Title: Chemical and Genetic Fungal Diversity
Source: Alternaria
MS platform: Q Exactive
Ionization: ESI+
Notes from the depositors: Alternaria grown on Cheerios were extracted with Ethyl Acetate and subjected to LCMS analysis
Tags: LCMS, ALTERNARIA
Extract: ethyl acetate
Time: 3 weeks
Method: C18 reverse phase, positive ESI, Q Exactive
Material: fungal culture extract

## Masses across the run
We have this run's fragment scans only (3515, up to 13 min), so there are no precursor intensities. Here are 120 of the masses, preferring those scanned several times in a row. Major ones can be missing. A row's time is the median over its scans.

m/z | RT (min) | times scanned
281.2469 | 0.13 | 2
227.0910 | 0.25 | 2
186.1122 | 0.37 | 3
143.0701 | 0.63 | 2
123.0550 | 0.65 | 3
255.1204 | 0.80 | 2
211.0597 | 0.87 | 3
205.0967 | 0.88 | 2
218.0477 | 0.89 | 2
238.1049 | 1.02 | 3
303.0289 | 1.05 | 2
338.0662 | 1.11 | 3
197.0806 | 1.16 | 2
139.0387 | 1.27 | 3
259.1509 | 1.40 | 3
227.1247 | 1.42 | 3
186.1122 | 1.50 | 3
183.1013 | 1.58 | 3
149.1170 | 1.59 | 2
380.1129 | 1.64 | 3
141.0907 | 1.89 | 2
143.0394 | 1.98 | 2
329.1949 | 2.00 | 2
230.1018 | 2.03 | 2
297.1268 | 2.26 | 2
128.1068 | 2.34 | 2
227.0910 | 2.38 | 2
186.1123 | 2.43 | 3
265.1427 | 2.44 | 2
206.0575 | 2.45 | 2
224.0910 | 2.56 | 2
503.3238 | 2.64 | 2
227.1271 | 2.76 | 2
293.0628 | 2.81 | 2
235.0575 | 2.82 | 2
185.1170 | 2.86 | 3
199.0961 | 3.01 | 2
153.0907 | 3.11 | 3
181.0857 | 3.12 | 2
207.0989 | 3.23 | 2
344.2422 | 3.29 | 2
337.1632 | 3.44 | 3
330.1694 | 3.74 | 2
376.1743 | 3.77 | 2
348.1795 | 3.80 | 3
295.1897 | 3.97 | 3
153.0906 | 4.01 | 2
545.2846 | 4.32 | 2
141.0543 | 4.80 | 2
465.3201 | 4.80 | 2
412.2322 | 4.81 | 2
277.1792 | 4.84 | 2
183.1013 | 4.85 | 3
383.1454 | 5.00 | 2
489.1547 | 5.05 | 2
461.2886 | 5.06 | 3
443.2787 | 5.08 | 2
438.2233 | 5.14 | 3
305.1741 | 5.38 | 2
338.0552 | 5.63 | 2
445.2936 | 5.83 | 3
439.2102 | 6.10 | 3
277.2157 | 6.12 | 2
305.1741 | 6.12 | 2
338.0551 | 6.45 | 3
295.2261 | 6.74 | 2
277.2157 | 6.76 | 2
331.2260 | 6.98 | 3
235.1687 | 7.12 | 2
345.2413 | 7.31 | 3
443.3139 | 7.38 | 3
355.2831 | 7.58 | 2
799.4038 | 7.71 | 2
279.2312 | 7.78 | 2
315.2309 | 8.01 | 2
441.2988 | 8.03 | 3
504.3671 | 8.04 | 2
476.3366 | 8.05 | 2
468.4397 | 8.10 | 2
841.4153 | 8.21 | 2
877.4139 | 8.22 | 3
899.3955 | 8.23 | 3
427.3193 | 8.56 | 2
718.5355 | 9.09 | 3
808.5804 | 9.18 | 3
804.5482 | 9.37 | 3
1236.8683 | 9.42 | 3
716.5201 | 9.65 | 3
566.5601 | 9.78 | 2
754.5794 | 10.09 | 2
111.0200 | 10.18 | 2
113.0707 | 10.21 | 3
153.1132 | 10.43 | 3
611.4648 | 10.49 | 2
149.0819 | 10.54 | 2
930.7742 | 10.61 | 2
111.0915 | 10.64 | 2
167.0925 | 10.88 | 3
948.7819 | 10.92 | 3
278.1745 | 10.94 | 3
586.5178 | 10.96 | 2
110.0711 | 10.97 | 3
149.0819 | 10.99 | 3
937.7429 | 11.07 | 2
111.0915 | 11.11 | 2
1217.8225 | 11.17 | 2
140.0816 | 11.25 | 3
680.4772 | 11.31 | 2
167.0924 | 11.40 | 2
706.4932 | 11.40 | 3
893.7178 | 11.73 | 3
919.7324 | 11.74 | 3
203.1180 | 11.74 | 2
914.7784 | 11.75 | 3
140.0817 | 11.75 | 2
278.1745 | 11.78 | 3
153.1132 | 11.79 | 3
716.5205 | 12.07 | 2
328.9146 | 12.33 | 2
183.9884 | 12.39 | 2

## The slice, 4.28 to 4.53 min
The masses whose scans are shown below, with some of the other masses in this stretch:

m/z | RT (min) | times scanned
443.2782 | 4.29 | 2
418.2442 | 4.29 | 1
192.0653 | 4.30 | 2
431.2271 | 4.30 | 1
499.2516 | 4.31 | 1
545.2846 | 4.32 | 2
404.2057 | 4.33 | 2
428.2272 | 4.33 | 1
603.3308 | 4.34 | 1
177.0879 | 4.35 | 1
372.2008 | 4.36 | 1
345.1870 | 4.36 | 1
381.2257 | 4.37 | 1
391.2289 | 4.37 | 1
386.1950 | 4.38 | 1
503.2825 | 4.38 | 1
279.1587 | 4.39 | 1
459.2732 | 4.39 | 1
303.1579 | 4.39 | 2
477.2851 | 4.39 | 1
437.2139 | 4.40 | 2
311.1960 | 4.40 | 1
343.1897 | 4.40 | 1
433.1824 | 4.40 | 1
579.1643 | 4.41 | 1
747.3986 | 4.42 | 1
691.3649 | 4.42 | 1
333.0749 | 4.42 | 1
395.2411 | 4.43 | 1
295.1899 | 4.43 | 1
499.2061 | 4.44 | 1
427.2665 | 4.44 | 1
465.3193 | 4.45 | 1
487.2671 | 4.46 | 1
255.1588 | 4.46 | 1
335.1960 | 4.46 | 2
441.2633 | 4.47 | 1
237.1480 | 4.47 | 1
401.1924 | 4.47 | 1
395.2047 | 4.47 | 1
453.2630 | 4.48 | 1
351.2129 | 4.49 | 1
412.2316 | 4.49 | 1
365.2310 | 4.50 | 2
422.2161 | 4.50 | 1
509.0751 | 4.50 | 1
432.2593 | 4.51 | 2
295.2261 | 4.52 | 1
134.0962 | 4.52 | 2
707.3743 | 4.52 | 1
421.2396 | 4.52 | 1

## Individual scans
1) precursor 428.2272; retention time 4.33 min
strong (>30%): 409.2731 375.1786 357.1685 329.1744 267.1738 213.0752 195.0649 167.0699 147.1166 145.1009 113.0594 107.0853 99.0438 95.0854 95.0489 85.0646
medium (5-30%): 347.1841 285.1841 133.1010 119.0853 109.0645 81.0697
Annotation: Likely formula C21H30O8 ([M+NH4]+, ion C21H34NO8+). (p = 0.94).
Peaks:
- 81.0697 C6H9+
- 85.0646 C5H9O+
- 95.0489 C6H7O+
- 95.0854 C7H11+
- 99.0438 C5H7O2+
- 107.0853 C8H11+
- 109.0645 C7H9O+
- 113.0594 C6H9O2+
- 119.0853 C9H11+
- 133.1010 C10H13+
- 145.1009 C11H13+
- 147.1166 C11H15+
- 167.0699 C9H11O3+
- 195.0649 C10H11O4+
- 213.0752 C10H13O5+
- 267.1738 C19H23O+
- 285.1841 C19H25O2+
- 329.1744 C20H25O4+
- 347.1841 C20H27O5+
- 357.1685 C21H25O5+
- 375.1786 C21H27O6+ (2 H2O + NH3 lost)

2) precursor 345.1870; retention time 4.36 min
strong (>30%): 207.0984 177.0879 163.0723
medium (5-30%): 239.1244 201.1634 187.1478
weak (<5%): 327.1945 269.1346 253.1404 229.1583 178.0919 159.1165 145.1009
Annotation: Ion formula probably C13H25N6O5+. Another ion of the same compound would help confirm this. (p = 0.81).
Peaks:
- 163.0723 C6H7N6+
- 177.0879 C7H9N6+
- 239.1244 C9H15N6O2+ (C4H10O3 lost)
- 269.1346 C10H17N6O3+ (C3H8O2 lost)

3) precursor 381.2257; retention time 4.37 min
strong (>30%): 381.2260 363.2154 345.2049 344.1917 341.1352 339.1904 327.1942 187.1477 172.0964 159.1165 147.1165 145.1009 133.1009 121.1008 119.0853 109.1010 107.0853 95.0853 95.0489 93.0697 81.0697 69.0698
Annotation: Neutral losses: H2O to 363.2154, 2 H2O to 345.2049, 3 H2O to 327.1942. Small ions: 172.0964 C8H14NO3+, 159.1165 C12H15+, 147.1165 C11H15+, 145.1009 C11H13+, 133.1009 C10H13+, 121.1008 C9H13+, 119.0853 C9H11+, 109.1010 C8H13+, 107.0853 C8H11+, 95.0853 C7H11+, 95.0489 C6H7O+, 93.0697 C7H9+, 81.0697 C6H9+, 69.0698 C5H9+.

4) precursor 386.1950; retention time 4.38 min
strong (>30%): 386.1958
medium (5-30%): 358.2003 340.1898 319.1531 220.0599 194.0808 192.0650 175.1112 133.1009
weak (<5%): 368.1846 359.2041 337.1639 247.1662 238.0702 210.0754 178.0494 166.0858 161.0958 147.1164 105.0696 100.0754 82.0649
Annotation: The ion is C22H28NO5+. (p = 0.99).
Peaks:
- 82.0649 C5H8N+
- 100.0754 C5H10NO+
- 105.0696 C8H9+
- 133.1009 C10H13+
- 147.1164 C11H15+
- 161.0958 C11H13O+
- 166.0858 C9H12NO2+
- 175.1112 C12H15O+
- 178.0494 C9H8NO3+
- 192.0650 C10H10NO3+ (C12H18O2 lost)
- 194.0808 C10H12NO3+ (C12H16O2 lost)
- 210.0754 C10H12NO4+ (C12H16O lost)
- 220.0599 C11H10NO4+ (C11H18O lost)
- 238.0702 C11H12NO5+ (C11H16 lost)
- 319.1531 C18H23O5+ (C4H5N lost)
- 340.1898 C21H26NO3+ (CH2O2 lost)
- 358.2003 C21H28NO4+ (CO lost)
- 368.1846 C22H26NO4+ (H2O lost)
- 386.1958 precursor

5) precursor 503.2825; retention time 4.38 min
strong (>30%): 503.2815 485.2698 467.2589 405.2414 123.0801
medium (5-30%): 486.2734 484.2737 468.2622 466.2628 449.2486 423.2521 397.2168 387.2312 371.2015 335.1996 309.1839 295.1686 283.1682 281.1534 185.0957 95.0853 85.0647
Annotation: Small ions: 123.0801 C8H11O+, 95.0853 C7H11+, 85.0647 C5H9O+.

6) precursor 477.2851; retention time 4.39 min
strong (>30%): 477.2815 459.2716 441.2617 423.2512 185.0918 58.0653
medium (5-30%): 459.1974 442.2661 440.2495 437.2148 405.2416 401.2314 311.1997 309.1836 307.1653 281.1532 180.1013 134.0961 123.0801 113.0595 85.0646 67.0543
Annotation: The ion is C27H41O7+. This scan alone may not settle the call. (p = 0.93).
Peaks:
- 67.0543 C5H7+
- 85.0646 C5H9O+
- 113.0595 C6H9O2+
- 123.0801 C8H11O+
- 311.1997 C21H27O2+ (C6H14O5 lost)
- 401.2314 C24H33O5+ (C3H8O2 lost)
- 405.2416 C27H33O3+
- 423.2512 C27H35O4+ (3 H2O lost)
- 441.2617 C27H37O5+ (2 H2O lost)
- 459.2716 C27H39O6+ (H2O lost)
- 477.2815 precursor

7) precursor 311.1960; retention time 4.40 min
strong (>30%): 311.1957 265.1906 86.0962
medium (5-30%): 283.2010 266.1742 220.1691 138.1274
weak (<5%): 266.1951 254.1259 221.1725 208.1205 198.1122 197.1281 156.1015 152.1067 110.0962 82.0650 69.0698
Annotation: Ion formula probably C16H27N2O4+. This scan alone may not settle the call. (p = 0.75).
Peaks:
- 69.0698 C5H9+
- 86.0962 C5H12N+
- 138.1274 C9H16N+ (C7H11NO4 lost)
- 152.1067 C9H14NO+ (C7H13NO3 lost)
- 156.1015 C8H14NO2+ (C8H13NO2 lost)
- 197.1281 C10H17N2O2+ (C6H10O2 lost)
- 198.1122 C10H16NO3+ (C6H11NO lost)
- 220.1691 C14H22NO+ (C2H5NO3 lost)
- 265.1906 C15H25N2O2+ (CH2O2 lost)
- 266.1742 C15H24NO3+ (CH3NO lost)
- 283.2010 C15H27N2O3+ (CO lost)
- 311.1957 precursor

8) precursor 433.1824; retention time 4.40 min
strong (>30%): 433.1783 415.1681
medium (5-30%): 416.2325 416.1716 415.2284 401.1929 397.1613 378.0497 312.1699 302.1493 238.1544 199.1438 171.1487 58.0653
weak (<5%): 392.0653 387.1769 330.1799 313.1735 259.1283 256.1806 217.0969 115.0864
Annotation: Comes out with scan 1, and together they fit one molecule, C21H30O8, as [M+NH4]+ there and [M+Na]+ here. Without that clue: Small ions: 171.1487 C9H19N2O+, 115.0864 C5H11N2O+, 58.0653 C3H8N+.

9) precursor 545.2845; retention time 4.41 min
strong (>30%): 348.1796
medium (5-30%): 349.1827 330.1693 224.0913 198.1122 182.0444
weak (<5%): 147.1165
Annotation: Candidate ion formulas, none certain: C29H41N2O8+, score 0.45.

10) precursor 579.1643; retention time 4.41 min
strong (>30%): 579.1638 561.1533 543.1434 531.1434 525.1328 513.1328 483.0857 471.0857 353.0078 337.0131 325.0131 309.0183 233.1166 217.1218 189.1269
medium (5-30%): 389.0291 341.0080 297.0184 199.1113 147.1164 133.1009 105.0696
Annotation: Neutral losses: H2O to 561.1533, 2 H2O to 543.1434, 3 H2O to 525.1328. Candidate ion formulas, none certain: C34H27O9+, score 0.82. Under C34H27O9+: fragments: 561.1533 C34H25O8+, 543.1434 C34H23O7+, 531.1434 C33H23O7+, 525.1328 C34H21O6+, 513.1328 C33H21O6+, 233.1166 C14H17O3+, 217.1218 C14H17O2+, 199.1113 C14H15O+, 147.1164 C11H15+, 133.1009 C10H13+, 105.0696 C8H9+.

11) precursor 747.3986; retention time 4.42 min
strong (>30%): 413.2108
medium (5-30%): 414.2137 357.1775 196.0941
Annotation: Candidate ion formulas, none certain: C46H55N2O7+, score 0.17.

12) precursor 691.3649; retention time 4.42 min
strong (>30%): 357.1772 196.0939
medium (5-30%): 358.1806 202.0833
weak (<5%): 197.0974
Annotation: Ion formula probably C36H52N4NaO8+. (p = 0.67). Likely class: Carboxylic acids and derivatives.
Peaks:
- 196.0939 C8H15NNaO3+
- 202.0833 C10H13NNaO2+

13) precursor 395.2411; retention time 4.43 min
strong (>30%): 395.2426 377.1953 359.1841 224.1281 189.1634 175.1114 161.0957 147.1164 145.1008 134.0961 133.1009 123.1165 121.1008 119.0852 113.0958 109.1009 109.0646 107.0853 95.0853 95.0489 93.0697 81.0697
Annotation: Likely formula C22H34O6 ([M+H]+, ion C22H35O6+). (p = 0.80).
Peaks:
- 81.0697 C6H9+
- 93.0697 C7H9+
- 95.0489 C6H7O+
- 95.0853 C7H11+
- 107.0853 C8H11+
- 109.0646 C7H9O+
- 109.1009 C8H13+
- 113.0958 C7H13O+
- 119.0852 C9H11+
- 121.1008 C9H13+
- 123.1165 C9H15+
- 133.1009 C10H13+
- 145.1008 C11H13+
- 147.1164 C11H15+
- 161.0957 C11H13O+
- 175.1114 C12H15O+
- 189.1634 C14H21+
- 395.2426 precursor

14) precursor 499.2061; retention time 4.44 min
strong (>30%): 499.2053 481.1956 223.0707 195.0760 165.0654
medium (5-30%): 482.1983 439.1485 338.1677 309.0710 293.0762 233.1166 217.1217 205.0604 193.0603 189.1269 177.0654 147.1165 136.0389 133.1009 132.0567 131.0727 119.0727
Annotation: Likely formula C26H30N2O8 ([M+H]+, ion C26H31N2O8+). (p = 0.86).
Peaks:
- 119.0727 C8H9N+•
- 131.0727 C9H9N+•
- 132.0567 C9H8O+•
- 133.1009 C10H13+
- 136.0389 C7H6NO2+
- 147.1165 C11H15+
- 165.0654 C8H9N2O2+
- 177.0654 C9H9N2O2+
- 189.1269 C13H17O+
- 193.0603 C9H9N2O3+
- 195.0760 C9H11N2O3+
- 205.0604 C10H9N2O3+
- 217.1217 C14H17O2+
- 223.0707 C10H11N2O4+
- 233.1166 C14H17O3+
- 293.0762 C13H13N2O6+
- 309.0710 C13H13N2O7+ (C13H18O lost)
- 439.1485 C23H23N2O7+ (C3H8O lost)
- 481.1956 C26H29N2O7+ (H2O lost)
- 499.2053 precursor

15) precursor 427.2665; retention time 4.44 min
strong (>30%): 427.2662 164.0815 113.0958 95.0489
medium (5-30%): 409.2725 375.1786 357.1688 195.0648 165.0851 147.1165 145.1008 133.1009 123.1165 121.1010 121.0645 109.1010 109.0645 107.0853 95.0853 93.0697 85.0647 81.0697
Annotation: Small ions: 147.1165 C11H15+, 145.1008 C11H13+, 133.1009 C10H13+, 123.1165 C9H15+, 121.1010 C9H13+, 121.0645 C8H9O+, 113.0958 C7H13O+, 109.1010 C8H13+, 109.0645 C7H9O+, 107.0853 C8H11+, 95.0853 C7H11+, 95.0489 C6H7O+, 93.0697 C7H9+, 85.0647 C5H9O+, 81.0697 C6H9+.

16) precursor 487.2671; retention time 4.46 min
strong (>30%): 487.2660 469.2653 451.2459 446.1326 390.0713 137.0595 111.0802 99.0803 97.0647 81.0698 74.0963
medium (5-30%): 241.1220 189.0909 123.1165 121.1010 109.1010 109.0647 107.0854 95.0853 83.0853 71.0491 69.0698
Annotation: The ion is C28H39O7+. This scan alone may not settle the call. (p = 0.92).
Peaks:
- 69.0698 C5H9+
- 71.0491 C4H7O+
- 81.0698 C6H9+
- 83.0853 C6H11+
- 95.0853 C7H11+
- 97.0647 C6H9O+
- 99.0803 C6H11O+
- 107.0854 C8H11+
- 109.0647 C7H9O+
- 109.1010 C8H13+
- 111.0802 C7H11O+
- 121.1010 C9H13+
- 123.1165 C9H15+
- 137.0595 C8H9O2+
- 189.0909 C12H13O2+
- 241.1220 C16H17O2+
- 451.2459 C28H35O5+ (2 H2O lost)
- 487.2660 precursor

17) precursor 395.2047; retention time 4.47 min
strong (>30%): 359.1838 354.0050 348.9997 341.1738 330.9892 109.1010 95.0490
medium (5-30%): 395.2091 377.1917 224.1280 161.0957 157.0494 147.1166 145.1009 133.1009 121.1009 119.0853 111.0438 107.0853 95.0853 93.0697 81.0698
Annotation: Likely formula C21H30O7 ([M+H]+, ion C21H31O7+). This scan alone may not settle the call. (p = 0.86).
Peaks:
- 81.0698 C6H9+
- 93.0697 C7H9+
- 95.0490 C6H7O+
- 95.0853 C7H11+
- 107.0853 C8H11+
- 109.1010 C8H13+
- 111.0438 C6H7O2+
- 119.0853 C9H11+
- 121.1009 C9H13+
- 133.1009 C10H13+
- 145.1009 C11H13+
- 147.1166 C11H15+
- 157.0494 C7H9O4+
- 161.0957 C11H13O+
- 341.1738 C21H25O4+ (3 H2O lost)
- 359.1838 C21H27O5+ (2 H2O lost)
- 395.2091 precursor
Structure candidates for C21H30O7 [M+H]+, most likely first:
- Emerone C, Cc1oc(=O)c2c(c1C)OC1(C)C(C2)C(C)C(C)(O)OC1C(O)C(=O)C(C)C, p=31%
- other, p=69%

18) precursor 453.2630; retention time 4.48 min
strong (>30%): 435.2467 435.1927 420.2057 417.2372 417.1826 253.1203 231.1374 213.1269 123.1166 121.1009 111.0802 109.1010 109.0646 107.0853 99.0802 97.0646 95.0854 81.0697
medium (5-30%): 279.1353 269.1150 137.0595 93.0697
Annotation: The ion is C28H37O5+. This scan alone may not settle the call. (p = 0.91).
Peaks:
- 81.0697 C6H9+
- 93.0697 C7H9+
- 95.0854 C7H11+
- 97.0646 C6H9O+
- 99.0802 C6H11O+
- 107.0853 C8H11+
- 109.0646 C7H9O+
- 109.1010 C8H13+
- 111.0802 C7H11O+
- 121.1009 C9H13+
- 123.1166 C9H15+
- 137.0595 C8H9O2+
- 213.1269 C15H17O+
- 231.1374 C15H19O2+

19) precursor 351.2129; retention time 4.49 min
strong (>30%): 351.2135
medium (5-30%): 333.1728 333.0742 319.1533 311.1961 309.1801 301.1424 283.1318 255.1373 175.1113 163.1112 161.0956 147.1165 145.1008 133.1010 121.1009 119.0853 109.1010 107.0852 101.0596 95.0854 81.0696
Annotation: Small ions: 147.1165 C11H15+, 145.1008 C11H13+, 133.1010 C10H13+, 121.1009 C9H13+, 119.0853 C9H11+, 109.1010 C8H13+, 107.0852 C8H11+, 101.0596 C5H9O2+, 95.0854 C7H11+, 81.0696 C6H9+.

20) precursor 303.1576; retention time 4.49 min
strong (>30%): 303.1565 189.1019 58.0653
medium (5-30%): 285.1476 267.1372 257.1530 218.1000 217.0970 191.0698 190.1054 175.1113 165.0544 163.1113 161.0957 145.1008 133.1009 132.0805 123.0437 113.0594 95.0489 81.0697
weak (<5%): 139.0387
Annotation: Neutral losses: H2O to 285.1476, 2 H2O to 267.1372. Small ions: 163.1113 C11H15O+, 145.1008 C11H13+, 139.0387 C7H7O3+, 133.1009 C10H13+, 132.0805 C9H10N+, 123.0437 C7H7O2+, 113.0594 C6H9O2+, 95.0489 C6H7O+, 81.0697 C6H9+, 58.0653 C3H8N+.

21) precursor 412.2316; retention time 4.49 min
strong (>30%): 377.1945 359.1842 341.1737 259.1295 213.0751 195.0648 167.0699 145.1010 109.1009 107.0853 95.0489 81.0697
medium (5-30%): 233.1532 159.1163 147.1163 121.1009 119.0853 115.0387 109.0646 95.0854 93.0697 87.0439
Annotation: Elutes with scan 17, and together they fit one molecule, C21H30O7, as [M+H]+ there and [M+NH4]+ here. The ion is then C21H34NO7+.
Peaks:
- 81.0697 C6H9+
- 87.0439 C4H7O2+
- 93.0697 C7H9+
- 95.0489 C6H7O+
- 95.0854 C7H11+
- 107.0853 C8H11+
- 109.0646 C7H9O+
- 109.1009 C8H13+
- 115.0387 C5H7O3+
- 119.0853 C9H11+
- 121.1009 C9H13+
- 145.1010 C11H13+
- 147.1163 C11H15+
- 159.1163 C12H15+
- 167.0699 C9H11O3+
- 195.0648 C10H11O4+
- 213.0751 C10H13O5+ (C11H21NO2 lost)
- 233.1532 C15H21O2+ (C6H13NO5 lost)
- 341.1737 C21H25O4+
- 359.1842 C21H27O5+ (2 H2O + NH3 lost)
- 377.1945 C21H29O6+ (H2O + NH3 lost)

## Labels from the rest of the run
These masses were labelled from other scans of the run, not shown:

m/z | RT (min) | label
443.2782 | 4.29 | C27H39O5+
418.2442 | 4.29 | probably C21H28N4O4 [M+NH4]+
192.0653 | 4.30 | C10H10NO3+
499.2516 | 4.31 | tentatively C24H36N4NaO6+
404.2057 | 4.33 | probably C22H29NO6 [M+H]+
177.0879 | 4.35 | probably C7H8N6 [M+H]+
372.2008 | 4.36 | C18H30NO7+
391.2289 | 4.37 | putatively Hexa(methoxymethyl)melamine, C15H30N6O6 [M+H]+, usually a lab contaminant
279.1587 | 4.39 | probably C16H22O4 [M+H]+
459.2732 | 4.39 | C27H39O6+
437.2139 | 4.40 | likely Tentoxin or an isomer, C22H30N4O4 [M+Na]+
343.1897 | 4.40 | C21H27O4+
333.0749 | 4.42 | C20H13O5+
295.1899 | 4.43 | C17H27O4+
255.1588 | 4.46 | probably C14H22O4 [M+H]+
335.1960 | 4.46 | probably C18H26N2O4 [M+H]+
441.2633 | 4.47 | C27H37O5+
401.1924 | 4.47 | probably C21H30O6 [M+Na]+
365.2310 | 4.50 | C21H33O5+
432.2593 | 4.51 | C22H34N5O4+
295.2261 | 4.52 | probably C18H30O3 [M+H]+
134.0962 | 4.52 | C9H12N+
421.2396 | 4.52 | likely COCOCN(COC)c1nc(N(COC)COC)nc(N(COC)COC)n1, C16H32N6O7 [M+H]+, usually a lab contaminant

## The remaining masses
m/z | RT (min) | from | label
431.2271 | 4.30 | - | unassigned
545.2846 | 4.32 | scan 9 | unassigned
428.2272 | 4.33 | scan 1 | probably C21H30O8 [M+NH4]+
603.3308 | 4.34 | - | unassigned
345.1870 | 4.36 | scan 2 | tentatively C13H25N6O5+
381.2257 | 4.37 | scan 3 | unassigned
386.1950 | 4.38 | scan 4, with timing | probably [M+H-H2O]+ of the molecule that gives 404.2057 (C22H29NO6)
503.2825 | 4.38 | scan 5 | unassigned
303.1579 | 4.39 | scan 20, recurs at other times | unassigned (perhaps background, or a peak's tail)
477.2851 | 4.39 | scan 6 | probably C27H41O7+
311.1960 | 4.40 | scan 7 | tentatively C16H27N2O4+
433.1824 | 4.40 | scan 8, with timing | probably [M+Na]+ of the molecule that gives 428.2272 (C21H30O8)
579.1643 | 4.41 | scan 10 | unassigned
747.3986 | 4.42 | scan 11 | unassigned
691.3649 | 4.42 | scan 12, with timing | probably [2M+Na]+ of the molecule that gives 335.1960 (C18H26N2O4)
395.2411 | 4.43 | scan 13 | probably C22H34O6 [M+H]+
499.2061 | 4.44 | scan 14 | probably C26H30N2O8 [M+H]+
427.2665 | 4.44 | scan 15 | unassigned
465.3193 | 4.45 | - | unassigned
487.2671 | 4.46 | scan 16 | probably C28H39O7+
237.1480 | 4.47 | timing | probably [M+H-H2O]+ of the molecule that gives 255.1588 (C14H22O4)
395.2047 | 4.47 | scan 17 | probably C21H30O7 [M+H]+
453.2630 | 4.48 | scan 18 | probably C28H37O5+
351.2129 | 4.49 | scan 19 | unassigned
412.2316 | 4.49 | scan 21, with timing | probably [M+NH4]+ of the molecule that gives 395.2047 (C21H30O7)
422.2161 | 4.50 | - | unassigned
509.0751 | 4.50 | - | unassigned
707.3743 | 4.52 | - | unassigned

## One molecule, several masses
- At 4.33 min, 2 masses probably come from one molecule, C22H29NO6: 404.2057 [M+H]+ and 386.1950 [M+H-H2O]+.
- At 4.33 min, 2 masses probably come from one molecule, C21H30O8: 428.2272 [M+NH4]+ and 433.1824 [M+Na]+.
- At 4.46 min, 2 masses probably come from one molecule, C14H22O4: 255.1588 [M+H]+ and 237.1480 [M+H-H2O]+.
- At 4.46 min, 2 masses probably come from one molecule, C18H26N2O4: 335.1960 [M+H]+ and 691.3649 [2M+Na]+.
- At 4.47 min, 2 masses probably come from one molecule, C21H30O7: 395.2047 [M+H]+ and 412.2316 [M+NH4]+.